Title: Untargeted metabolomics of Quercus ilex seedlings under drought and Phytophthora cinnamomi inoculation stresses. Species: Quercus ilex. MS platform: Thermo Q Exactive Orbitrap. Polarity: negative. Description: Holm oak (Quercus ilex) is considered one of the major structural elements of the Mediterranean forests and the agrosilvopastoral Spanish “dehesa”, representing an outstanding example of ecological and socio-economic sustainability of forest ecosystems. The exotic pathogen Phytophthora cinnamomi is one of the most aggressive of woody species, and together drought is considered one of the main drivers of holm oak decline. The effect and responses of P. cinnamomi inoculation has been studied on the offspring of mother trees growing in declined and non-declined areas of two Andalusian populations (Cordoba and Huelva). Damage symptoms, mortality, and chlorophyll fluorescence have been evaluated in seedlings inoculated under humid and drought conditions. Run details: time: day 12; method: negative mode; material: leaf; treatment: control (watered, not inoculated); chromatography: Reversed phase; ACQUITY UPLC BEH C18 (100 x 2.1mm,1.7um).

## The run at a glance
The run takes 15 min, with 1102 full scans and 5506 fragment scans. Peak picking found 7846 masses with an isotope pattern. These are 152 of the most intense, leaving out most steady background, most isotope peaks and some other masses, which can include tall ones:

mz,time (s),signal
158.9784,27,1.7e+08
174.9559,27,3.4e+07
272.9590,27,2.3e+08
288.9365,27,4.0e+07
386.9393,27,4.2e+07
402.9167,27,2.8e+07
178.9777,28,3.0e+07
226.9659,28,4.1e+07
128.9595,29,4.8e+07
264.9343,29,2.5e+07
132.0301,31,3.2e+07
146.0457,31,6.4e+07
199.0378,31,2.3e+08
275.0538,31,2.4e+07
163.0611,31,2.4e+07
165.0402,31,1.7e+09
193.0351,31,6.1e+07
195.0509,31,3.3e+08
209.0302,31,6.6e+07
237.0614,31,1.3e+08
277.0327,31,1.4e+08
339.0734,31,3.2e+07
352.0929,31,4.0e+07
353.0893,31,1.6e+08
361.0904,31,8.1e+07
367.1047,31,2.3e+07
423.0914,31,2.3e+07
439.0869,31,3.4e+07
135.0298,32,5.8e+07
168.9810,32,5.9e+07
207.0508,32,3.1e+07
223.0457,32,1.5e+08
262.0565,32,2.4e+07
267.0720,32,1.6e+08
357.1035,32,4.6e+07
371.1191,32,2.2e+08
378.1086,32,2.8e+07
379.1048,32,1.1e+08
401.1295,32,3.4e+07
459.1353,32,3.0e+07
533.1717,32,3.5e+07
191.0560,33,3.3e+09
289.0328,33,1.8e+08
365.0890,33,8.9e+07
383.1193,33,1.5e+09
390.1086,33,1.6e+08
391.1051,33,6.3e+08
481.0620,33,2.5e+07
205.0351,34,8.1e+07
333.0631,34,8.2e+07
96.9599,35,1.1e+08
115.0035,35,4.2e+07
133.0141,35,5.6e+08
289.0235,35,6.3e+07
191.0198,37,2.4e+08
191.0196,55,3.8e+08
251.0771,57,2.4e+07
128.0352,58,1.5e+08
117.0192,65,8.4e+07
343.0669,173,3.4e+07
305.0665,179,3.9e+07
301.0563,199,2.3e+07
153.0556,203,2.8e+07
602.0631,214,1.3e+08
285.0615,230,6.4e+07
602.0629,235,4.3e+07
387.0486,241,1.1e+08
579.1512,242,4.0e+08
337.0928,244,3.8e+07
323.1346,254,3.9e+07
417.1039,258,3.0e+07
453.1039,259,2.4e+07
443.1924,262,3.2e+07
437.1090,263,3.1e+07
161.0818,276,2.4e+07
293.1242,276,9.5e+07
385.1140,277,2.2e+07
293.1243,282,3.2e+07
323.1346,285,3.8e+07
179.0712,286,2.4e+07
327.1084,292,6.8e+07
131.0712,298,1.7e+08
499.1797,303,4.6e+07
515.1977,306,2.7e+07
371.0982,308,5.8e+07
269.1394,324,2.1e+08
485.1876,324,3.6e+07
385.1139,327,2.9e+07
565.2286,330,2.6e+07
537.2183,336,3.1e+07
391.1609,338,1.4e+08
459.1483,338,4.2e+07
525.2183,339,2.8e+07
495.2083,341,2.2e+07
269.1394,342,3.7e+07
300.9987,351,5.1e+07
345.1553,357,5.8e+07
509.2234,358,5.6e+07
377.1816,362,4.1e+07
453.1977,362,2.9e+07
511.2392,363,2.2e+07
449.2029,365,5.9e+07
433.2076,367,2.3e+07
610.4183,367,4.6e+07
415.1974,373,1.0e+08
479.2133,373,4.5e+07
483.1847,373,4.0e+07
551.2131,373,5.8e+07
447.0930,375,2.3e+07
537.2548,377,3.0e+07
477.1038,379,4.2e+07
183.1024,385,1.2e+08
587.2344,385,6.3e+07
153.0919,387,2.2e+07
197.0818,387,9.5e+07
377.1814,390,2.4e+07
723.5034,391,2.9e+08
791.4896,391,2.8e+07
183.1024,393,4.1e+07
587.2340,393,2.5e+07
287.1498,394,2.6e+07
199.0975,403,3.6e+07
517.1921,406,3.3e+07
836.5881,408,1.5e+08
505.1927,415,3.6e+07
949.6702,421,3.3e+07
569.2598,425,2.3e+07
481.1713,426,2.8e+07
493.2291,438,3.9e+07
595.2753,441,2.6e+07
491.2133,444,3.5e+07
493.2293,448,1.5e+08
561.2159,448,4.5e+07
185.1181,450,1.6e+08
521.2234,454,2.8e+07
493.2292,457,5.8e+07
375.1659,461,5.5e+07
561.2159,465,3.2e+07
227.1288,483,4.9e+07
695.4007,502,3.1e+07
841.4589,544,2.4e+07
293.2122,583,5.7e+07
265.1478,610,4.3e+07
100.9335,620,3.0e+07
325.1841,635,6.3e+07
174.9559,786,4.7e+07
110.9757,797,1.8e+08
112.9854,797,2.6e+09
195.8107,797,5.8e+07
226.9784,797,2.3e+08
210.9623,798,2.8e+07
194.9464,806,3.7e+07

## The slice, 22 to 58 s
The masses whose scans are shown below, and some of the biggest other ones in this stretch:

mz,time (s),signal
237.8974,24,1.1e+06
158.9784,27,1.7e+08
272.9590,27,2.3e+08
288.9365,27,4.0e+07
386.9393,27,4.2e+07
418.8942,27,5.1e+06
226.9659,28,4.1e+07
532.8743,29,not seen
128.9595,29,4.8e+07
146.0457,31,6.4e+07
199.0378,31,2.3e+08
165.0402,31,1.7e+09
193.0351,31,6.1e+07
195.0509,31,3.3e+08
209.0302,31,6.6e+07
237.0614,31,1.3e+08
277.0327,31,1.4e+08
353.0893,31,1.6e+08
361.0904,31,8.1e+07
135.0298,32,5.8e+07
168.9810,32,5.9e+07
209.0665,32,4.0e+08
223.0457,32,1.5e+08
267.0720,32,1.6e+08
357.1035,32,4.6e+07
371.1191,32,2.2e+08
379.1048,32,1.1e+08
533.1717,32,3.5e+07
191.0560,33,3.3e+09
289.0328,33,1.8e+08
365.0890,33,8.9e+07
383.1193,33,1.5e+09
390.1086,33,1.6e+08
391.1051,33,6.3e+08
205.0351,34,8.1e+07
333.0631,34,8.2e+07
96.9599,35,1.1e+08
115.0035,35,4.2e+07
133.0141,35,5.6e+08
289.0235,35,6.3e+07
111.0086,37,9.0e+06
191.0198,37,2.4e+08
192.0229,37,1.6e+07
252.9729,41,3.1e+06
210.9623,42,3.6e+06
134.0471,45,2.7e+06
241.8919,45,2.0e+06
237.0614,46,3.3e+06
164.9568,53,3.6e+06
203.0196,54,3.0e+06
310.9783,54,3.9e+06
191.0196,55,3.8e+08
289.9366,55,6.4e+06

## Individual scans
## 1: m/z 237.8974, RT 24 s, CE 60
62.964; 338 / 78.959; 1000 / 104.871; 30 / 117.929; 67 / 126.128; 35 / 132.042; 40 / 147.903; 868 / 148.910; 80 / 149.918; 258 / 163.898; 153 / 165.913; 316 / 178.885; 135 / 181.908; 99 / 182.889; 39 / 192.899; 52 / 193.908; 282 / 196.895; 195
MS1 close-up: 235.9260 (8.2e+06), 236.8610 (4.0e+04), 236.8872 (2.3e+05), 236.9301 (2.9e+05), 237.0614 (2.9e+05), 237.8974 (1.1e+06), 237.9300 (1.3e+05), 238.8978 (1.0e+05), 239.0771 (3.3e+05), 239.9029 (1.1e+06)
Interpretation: Likely inorganic or metal-containing ion. (p = 0.65)

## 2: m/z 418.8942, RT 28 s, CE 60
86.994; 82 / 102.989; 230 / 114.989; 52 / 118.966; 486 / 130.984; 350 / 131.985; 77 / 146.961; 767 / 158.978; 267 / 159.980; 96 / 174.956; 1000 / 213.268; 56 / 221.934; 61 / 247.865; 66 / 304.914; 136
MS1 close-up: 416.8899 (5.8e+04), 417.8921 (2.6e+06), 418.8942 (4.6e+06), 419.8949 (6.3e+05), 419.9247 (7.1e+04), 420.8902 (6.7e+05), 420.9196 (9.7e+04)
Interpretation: Likely inorganic or metal-containing ion. (p = 0.80)

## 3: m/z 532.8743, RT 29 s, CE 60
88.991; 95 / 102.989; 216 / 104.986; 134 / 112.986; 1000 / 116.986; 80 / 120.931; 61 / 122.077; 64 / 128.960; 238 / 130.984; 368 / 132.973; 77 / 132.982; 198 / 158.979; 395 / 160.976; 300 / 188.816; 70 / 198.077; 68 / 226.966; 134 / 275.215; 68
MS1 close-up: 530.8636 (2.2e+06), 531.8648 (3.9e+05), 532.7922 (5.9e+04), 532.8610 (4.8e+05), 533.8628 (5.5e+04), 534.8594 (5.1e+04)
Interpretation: Likely inorganic or metal-containing ion. (p = 0.65)

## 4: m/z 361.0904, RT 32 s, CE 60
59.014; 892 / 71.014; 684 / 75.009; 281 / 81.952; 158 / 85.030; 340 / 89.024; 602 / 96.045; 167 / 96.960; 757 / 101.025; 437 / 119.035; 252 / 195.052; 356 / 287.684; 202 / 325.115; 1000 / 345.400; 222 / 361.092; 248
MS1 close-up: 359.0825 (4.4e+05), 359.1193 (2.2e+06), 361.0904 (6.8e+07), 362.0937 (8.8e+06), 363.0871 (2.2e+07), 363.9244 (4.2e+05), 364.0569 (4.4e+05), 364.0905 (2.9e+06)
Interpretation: Best ion formula, uncertain: C12H22ClO10-. (p = 0.76).
Peak assignments:
  361.092 C12H22ClO10- (precursor)
  325.115 C12H21O10- (loss of HCl)
  119.035 C4H7O4-
  101.025 C4H5O3-
  89.024 C3H5O3-
  85.030 C4H5O2-
  75.009 C2H3O3-
  71.014 C3H3O2-
  59.014 C2H3O2-

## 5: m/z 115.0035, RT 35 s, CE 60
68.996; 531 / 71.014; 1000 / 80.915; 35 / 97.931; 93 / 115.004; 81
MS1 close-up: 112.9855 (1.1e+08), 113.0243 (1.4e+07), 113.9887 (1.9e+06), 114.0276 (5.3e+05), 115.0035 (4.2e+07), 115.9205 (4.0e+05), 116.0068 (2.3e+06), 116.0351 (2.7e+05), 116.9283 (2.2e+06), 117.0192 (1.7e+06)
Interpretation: The ion is C4H3O4-. (p = 1.00).
Peak assignments:
  115.004 C4H3O4- (precursor)
  71.014 C3H3O2- (loss of CO2)

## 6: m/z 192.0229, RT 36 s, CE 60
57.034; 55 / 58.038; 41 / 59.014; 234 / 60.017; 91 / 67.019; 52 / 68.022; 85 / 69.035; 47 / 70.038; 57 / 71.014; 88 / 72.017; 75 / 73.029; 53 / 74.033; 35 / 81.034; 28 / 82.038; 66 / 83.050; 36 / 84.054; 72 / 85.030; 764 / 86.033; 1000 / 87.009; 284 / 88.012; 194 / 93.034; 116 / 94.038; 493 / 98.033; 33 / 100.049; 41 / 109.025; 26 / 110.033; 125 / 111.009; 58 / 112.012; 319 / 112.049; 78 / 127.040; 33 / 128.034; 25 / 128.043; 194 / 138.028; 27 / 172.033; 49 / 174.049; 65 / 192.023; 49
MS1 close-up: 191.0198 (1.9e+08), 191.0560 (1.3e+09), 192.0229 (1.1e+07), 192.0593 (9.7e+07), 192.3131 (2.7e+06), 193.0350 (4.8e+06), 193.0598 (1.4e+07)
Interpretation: The ion is C6H7O7-. What was isolated is the M+1 isotope of that ion. The spectrum may be mixed.

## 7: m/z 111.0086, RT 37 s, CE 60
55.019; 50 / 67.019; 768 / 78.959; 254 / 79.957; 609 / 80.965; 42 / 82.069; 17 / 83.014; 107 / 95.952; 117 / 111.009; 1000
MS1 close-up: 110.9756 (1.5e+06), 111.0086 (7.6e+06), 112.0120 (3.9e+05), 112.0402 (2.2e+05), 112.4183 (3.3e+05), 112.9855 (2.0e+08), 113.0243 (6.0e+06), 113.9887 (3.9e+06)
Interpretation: C5H3O3-; most likely C5H4O3 as [M-H]-. No structure assigned.

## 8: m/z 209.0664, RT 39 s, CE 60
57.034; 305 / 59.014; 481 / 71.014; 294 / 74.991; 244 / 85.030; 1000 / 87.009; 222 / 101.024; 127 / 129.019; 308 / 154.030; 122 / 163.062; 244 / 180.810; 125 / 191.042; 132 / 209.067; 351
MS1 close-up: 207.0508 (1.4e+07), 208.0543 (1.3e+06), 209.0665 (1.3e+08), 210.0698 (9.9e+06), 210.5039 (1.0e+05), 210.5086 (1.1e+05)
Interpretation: The ion is C7H13O7-. (p = 1.00). Class: Organooxygen compounds.
Peak assignments:
  209.067 C7H13O7- (precursor)
  163.062 C6H11O5- (loss of CH2O2)
  129.019 C5H5O4-
  101.024 C4H5O3- (loss of C3H8O4)
  87.009 C3H3O3- (loss of C4H10O4)
  85.030 C4H5O2- (loss of C3H8O5)
  71.014 C3H3O2- (loss of C4H10O5)
  59.014 C2H3O2- (loss of C5H10O5)
  57.034 C3H5O- (loss of C4H8O6)

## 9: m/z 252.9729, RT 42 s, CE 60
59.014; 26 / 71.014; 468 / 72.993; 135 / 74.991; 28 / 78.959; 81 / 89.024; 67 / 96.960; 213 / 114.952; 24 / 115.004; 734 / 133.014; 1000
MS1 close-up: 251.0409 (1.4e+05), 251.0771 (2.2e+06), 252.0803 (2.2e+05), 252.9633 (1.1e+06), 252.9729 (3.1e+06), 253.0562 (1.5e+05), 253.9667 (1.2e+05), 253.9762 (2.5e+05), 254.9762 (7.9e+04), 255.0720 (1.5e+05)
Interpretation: C4H7NaO9P-; most likely C4H9O9P as [M+Na-2H]-. No structure assigned. Another ion of the same compound would help confirm this. (p = 0.80).
Peak assignments:
  133.014 C4H5O5- (loss of H2NaO4P)
  115.004 C4H3O4-
  89.024 C3H5O3- (loss of CH2NaO6P)
  78.959 O3P- (loss of C4H7NaO6)
  72.993 C2HO3- (loss of C2H6NaO6P)
  71.014 C3H3O2- (loss of CH4NaO7P)

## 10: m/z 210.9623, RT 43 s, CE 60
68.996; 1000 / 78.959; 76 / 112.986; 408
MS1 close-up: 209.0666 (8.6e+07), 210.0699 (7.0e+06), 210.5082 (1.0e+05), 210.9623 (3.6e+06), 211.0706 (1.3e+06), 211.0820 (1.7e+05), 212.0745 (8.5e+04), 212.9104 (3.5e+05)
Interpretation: Likely inorganic or metal-containing ion. (p = 0.80)

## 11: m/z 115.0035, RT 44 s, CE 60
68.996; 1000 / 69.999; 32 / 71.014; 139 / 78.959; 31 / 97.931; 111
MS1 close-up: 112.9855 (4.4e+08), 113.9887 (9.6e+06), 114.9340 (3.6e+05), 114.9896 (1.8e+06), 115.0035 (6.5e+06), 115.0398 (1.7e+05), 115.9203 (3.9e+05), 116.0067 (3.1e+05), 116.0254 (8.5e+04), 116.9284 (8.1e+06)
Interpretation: Best ion formula, uncertain: C4H3O4-.

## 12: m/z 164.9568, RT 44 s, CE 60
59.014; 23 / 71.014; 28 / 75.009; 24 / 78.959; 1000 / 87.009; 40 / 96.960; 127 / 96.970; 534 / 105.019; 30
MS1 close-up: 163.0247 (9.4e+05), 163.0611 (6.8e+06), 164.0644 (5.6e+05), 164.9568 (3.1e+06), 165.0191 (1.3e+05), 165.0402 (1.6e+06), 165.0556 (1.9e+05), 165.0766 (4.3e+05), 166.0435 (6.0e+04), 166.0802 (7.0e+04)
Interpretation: CH3NaO6P-; most likely CH5O6P as [M+Na-2H]-. No structure assigned. Another ion of the same compound would help confirm this. (p = 0.76).
Peak assignments:
  96.970 H2O4P- (loss of CHNaO2)
  78.959 O3P- (loss of CH3NaO3)

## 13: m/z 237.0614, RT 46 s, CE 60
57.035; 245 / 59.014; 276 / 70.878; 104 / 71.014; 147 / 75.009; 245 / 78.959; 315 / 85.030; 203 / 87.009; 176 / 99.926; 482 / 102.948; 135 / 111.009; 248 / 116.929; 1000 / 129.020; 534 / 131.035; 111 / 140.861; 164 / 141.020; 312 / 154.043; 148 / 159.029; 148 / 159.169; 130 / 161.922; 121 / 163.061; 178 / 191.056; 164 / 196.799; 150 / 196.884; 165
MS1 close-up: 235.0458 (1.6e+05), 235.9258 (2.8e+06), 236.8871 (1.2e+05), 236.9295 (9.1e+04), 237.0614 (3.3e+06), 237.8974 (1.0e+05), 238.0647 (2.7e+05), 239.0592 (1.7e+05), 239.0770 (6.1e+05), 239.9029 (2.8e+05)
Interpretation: The ion is C8H13O8-. (p = 0.99).
Peak assignments:
  191.056 C7H11O6- (loss of CH2O2)
  163.061 C6H11O5- (loss of C2H2O3)
  159.029 C6H7O5- (loss of C2H6O3)
  141.020 C6H5O4-
  131.035 C5H7O4- (loss of C3H6O4)
  129.020 C5H5O4- (loss of C3H8O4)
  111.009 C5H3O3-
  87.009 C3H3O3- (loss of C5H10O5)
  85.030 C4H5O2- (loss of C4H8O6)
  75.009 C2H3O3- (loss of C6H10O5)
  71.014 C3H3O2- (loss of C5H10O6)
  59.014 C2H3O2- (loss of C6H10O6)
  57.035 C3H5O- (loss of C5H8O7)

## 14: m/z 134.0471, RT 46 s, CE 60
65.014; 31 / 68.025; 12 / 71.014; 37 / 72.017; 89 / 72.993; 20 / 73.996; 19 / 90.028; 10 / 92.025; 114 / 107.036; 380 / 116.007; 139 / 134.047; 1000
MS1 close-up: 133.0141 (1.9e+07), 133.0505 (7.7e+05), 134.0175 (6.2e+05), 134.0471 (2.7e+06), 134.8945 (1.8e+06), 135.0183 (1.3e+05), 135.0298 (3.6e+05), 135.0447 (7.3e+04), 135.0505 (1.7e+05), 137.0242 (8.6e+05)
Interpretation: Mass differences fit HCN to 107.036. Fragments with one fitting formula: 107.036 C4H3N4-, 92.025 C4H2N3-, 72.993 C2HO3-, 71.014 C3H3O2-.

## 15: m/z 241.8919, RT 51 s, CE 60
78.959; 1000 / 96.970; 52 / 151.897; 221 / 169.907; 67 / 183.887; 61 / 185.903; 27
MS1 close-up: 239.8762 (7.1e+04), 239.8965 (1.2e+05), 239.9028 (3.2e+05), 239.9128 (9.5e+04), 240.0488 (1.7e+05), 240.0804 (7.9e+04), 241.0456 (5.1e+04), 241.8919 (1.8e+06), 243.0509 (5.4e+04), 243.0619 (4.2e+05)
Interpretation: Likely inorganic or metal-containing ion. (p = 0.80)

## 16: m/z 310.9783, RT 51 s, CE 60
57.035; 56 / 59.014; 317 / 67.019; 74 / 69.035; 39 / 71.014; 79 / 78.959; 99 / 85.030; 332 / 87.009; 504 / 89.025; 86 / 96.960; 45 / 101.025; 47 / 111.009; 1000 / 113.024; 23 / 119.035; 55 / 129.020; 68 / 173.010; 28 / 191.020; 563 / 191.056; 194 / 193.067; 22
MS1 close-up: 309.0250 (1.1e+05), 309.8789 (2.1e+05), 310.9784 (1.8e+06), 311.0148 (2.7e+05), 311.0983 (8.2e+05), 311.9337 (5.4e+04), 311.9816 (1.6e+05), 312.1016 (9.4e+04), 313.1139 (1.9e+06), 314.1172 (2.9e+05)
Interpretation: Fragments with one fitting formula: 89.025 C3H5O3-, 87.009 C3H3O3-, 85.030 C4H5O2-, 71.014 C3H3O2-, 67.019 C4H3O-, 59.014 C2H3O2-, 57.035 C3H5O-.

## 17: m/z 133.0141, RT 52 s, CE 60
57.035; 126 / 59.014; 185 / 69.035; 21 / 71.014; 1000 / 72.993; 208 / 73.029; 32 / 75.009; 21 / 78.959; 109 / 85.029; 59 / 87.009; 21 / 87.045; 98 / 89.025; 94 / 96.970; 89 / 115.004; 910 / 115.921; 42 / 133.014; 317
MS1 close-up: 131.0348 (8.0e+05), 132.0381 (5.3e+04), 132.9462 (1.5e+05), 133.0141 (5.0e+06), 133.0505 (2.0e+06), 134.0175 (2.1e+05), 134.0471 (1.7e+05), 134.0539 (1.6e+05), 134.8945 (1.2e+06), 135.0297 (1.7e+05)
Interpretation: Putatively Malic acid (C4H6O5, [M-H]-): O=C(O)CC(O)C(=O)O.
Peak assignments:
  133.014 C4H5O5- (precursor)
  115.004 C4H3O4- (loss of H2O)
  89.025 C3H5O3- (loss of CO2)
  87.009 C3H3O3- (loss of CH2O2)
  72.993 C2HO3- (loss of C2H4O2)
  71.014 C3H3O2- (loss of CH2O3)
  59.014 C2H3O2- acetate or sugar cross-ring ion

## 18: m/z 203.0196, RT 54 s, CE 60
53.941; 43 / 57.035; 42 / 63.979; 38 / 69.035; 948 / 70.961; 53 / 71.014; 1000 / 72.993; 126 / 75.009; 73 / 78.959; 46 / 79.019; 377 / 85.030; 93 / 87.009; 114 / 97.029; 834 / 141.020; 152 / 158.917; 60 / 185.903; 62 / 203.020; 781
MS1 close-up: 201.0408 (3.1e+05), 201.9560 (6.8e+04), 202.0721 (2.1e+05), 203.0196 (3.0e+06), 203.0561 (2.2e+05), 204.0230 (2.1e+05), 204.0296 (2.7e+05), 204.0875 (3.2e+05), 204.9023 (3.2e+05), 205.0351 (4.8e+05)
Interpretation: Tentatively Daucic acid, O=C(O)C1=CC(O)C(O)C(C(=O)O)O1 (C7H8O7, [M-H]-). (p = 0.61).
Chance of each structure for C7H8O7 [M-H]-:
  Daucic acid, O=C(O)C1=CC(O)C(O)C(C(=O)O)O1 (0.61)
  O=C(O)CC(O)C1OC(=O)C(O)=C1O (0.04)
  not listed (0.35)
Peak assignments:
  203.020 C7H7O7- (precursor)
  141.020 C6H5O4- (loss of CH2O3)
  97.029 C5H5O2- (loss of C2H2O5)
  87.009 C3H3O3- (loss of C4H4O4)
  85.030 C4H5O2- (loss of C3H2O5)
  79.019 C5H3O- (loss of C2H4O6)
  75.009 C2H3O3- (loss of C5H4O4)
  72.993 C2HO3- (loss of C5H6O4)
  71.014 C3H3O2- (loss of C4H4O5)
  69.035 C4H5O- (loss of C3H2O6)
  57.035 C3H5O- (loss of C4H2O6)

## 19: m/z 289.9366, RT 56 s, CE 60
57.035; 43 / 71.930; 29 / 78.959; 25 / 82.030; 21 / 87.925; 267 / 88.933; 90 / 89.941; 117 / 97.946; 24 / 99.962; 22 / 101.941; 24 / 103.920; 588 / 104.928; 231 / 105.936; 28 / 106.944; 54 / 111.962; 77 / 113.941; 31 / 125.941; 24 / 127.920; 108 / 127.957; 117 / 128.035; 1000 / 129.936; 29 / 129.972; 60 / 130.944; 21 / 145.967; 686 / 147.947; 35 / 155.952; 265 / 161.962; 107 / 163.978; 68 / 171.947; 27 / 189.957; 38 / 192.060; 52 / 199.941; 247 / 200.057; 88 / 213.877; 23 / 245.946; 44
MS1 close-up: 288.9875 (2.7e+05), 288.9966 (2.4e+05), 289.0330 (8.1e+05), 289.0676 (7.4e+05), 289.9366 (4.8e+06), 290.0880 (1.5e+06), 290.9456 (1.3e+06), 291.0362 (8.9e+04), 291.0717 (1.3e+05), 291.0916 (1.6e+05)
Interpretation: Likely inorganic or metal-containing ion. (p = 0.80)

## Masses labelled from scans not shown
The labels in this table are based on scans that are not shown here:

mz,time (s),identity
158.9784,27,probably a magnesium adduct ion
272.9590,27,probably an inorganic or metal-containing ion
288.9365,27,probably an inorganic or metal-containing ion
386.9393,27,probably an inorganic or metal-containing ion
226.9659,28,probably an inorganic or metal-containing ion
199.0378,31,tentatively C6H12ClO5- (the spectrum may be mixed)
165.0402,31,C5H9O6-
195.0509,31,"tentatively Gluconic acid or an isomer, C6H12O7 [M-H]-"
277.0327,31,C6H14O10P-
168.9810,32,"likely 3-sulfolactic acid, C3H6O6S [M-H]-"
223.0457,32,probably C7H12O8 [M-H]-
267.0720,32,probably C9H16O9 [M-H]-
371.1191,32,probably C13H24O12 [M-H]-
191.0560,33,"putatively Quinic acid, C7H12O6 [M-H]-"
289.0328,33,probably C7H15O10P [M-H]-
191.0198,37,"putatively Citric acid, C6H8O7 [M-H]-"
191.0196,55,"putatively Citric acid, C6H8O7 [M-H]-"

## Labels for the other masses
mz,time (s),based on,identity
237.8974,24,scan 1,probably an inorganic or metal-containing ion
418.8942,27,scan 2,probably an inorganic or metal-containing ion
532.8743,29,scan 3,"probably an inorganic or metal-containing ion (not in the survey scan, so doubtful)"
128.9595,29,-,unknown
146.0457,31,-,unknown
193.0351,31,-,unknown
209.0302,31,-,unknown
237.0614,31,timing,probably [M+HCOO]- of the molecule that gives 191.0560 (putatively Quinic acid)
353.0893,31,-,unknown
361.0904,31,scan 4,tentatively C12H22ClO10-
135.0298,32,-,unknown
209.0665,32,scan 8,C7H13O7-
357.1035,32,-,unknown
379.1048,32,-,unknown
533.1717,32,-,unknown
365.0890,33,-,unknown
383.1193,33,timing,probably [2M-H]- of the molecule that gives 191.0560 (putatively Quinic acid)
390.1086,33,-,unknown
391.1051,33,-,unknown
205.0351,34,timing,probably [M-H-H2O]- of the molecule that gives 223.0457 (C7H12O8)
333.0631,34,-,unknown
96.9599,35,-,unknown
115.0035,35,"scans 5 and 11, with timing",probably [M-H-H2O]- of the molecule that gives 133.0141 (putatively Malic acid)
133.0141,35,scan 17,"putatively Malic acid, C4H6O5 [M-H]-"
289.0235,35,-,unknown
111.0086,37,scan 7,probably C5H4O3 [M-H]-
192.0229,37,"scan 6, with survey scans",probably an isotope peak of 191.0198
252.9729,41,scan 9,probably C4H9O9P [M+Na-2H]-
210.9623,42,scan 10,probably an inorganic or metal-containing ion
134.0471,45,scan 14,unknown
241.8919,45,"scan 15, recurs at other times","probably an inorganic or metal-containing ion (perhaps background, or a peak's tail)"
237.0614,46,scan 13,C8H13O8-
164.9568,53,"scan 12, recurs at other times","probably CH5O6P [M+Na-2H]- (perhaps background, or a peak's tail)"
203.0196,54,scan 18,"tentatively Daucic acid, C7H8O7 [M-H]-"
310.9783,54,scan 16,unknown
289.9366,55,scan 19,probably an inorganic or metal-containing ion

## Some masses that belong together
- At 32 s, 2 masses probably come from one molecule, C7H12O8: 223.0457 [M-H]- and 205.0351 [M-H-H2O]-.
- At 33 s, 3 masses probably come from one molecule, putatively Quinic acid (C7H12O6): 191.0560 [M-H]-, 237.0614 [M+HCOO]- and 383.1193 [2M-H]-.
- At 35 s, 2 masses probably come from one molecule, putatively Malic acid (C4H6O5): 133.0141 [M-H]- and 115.0035 [M-H-H2O]-.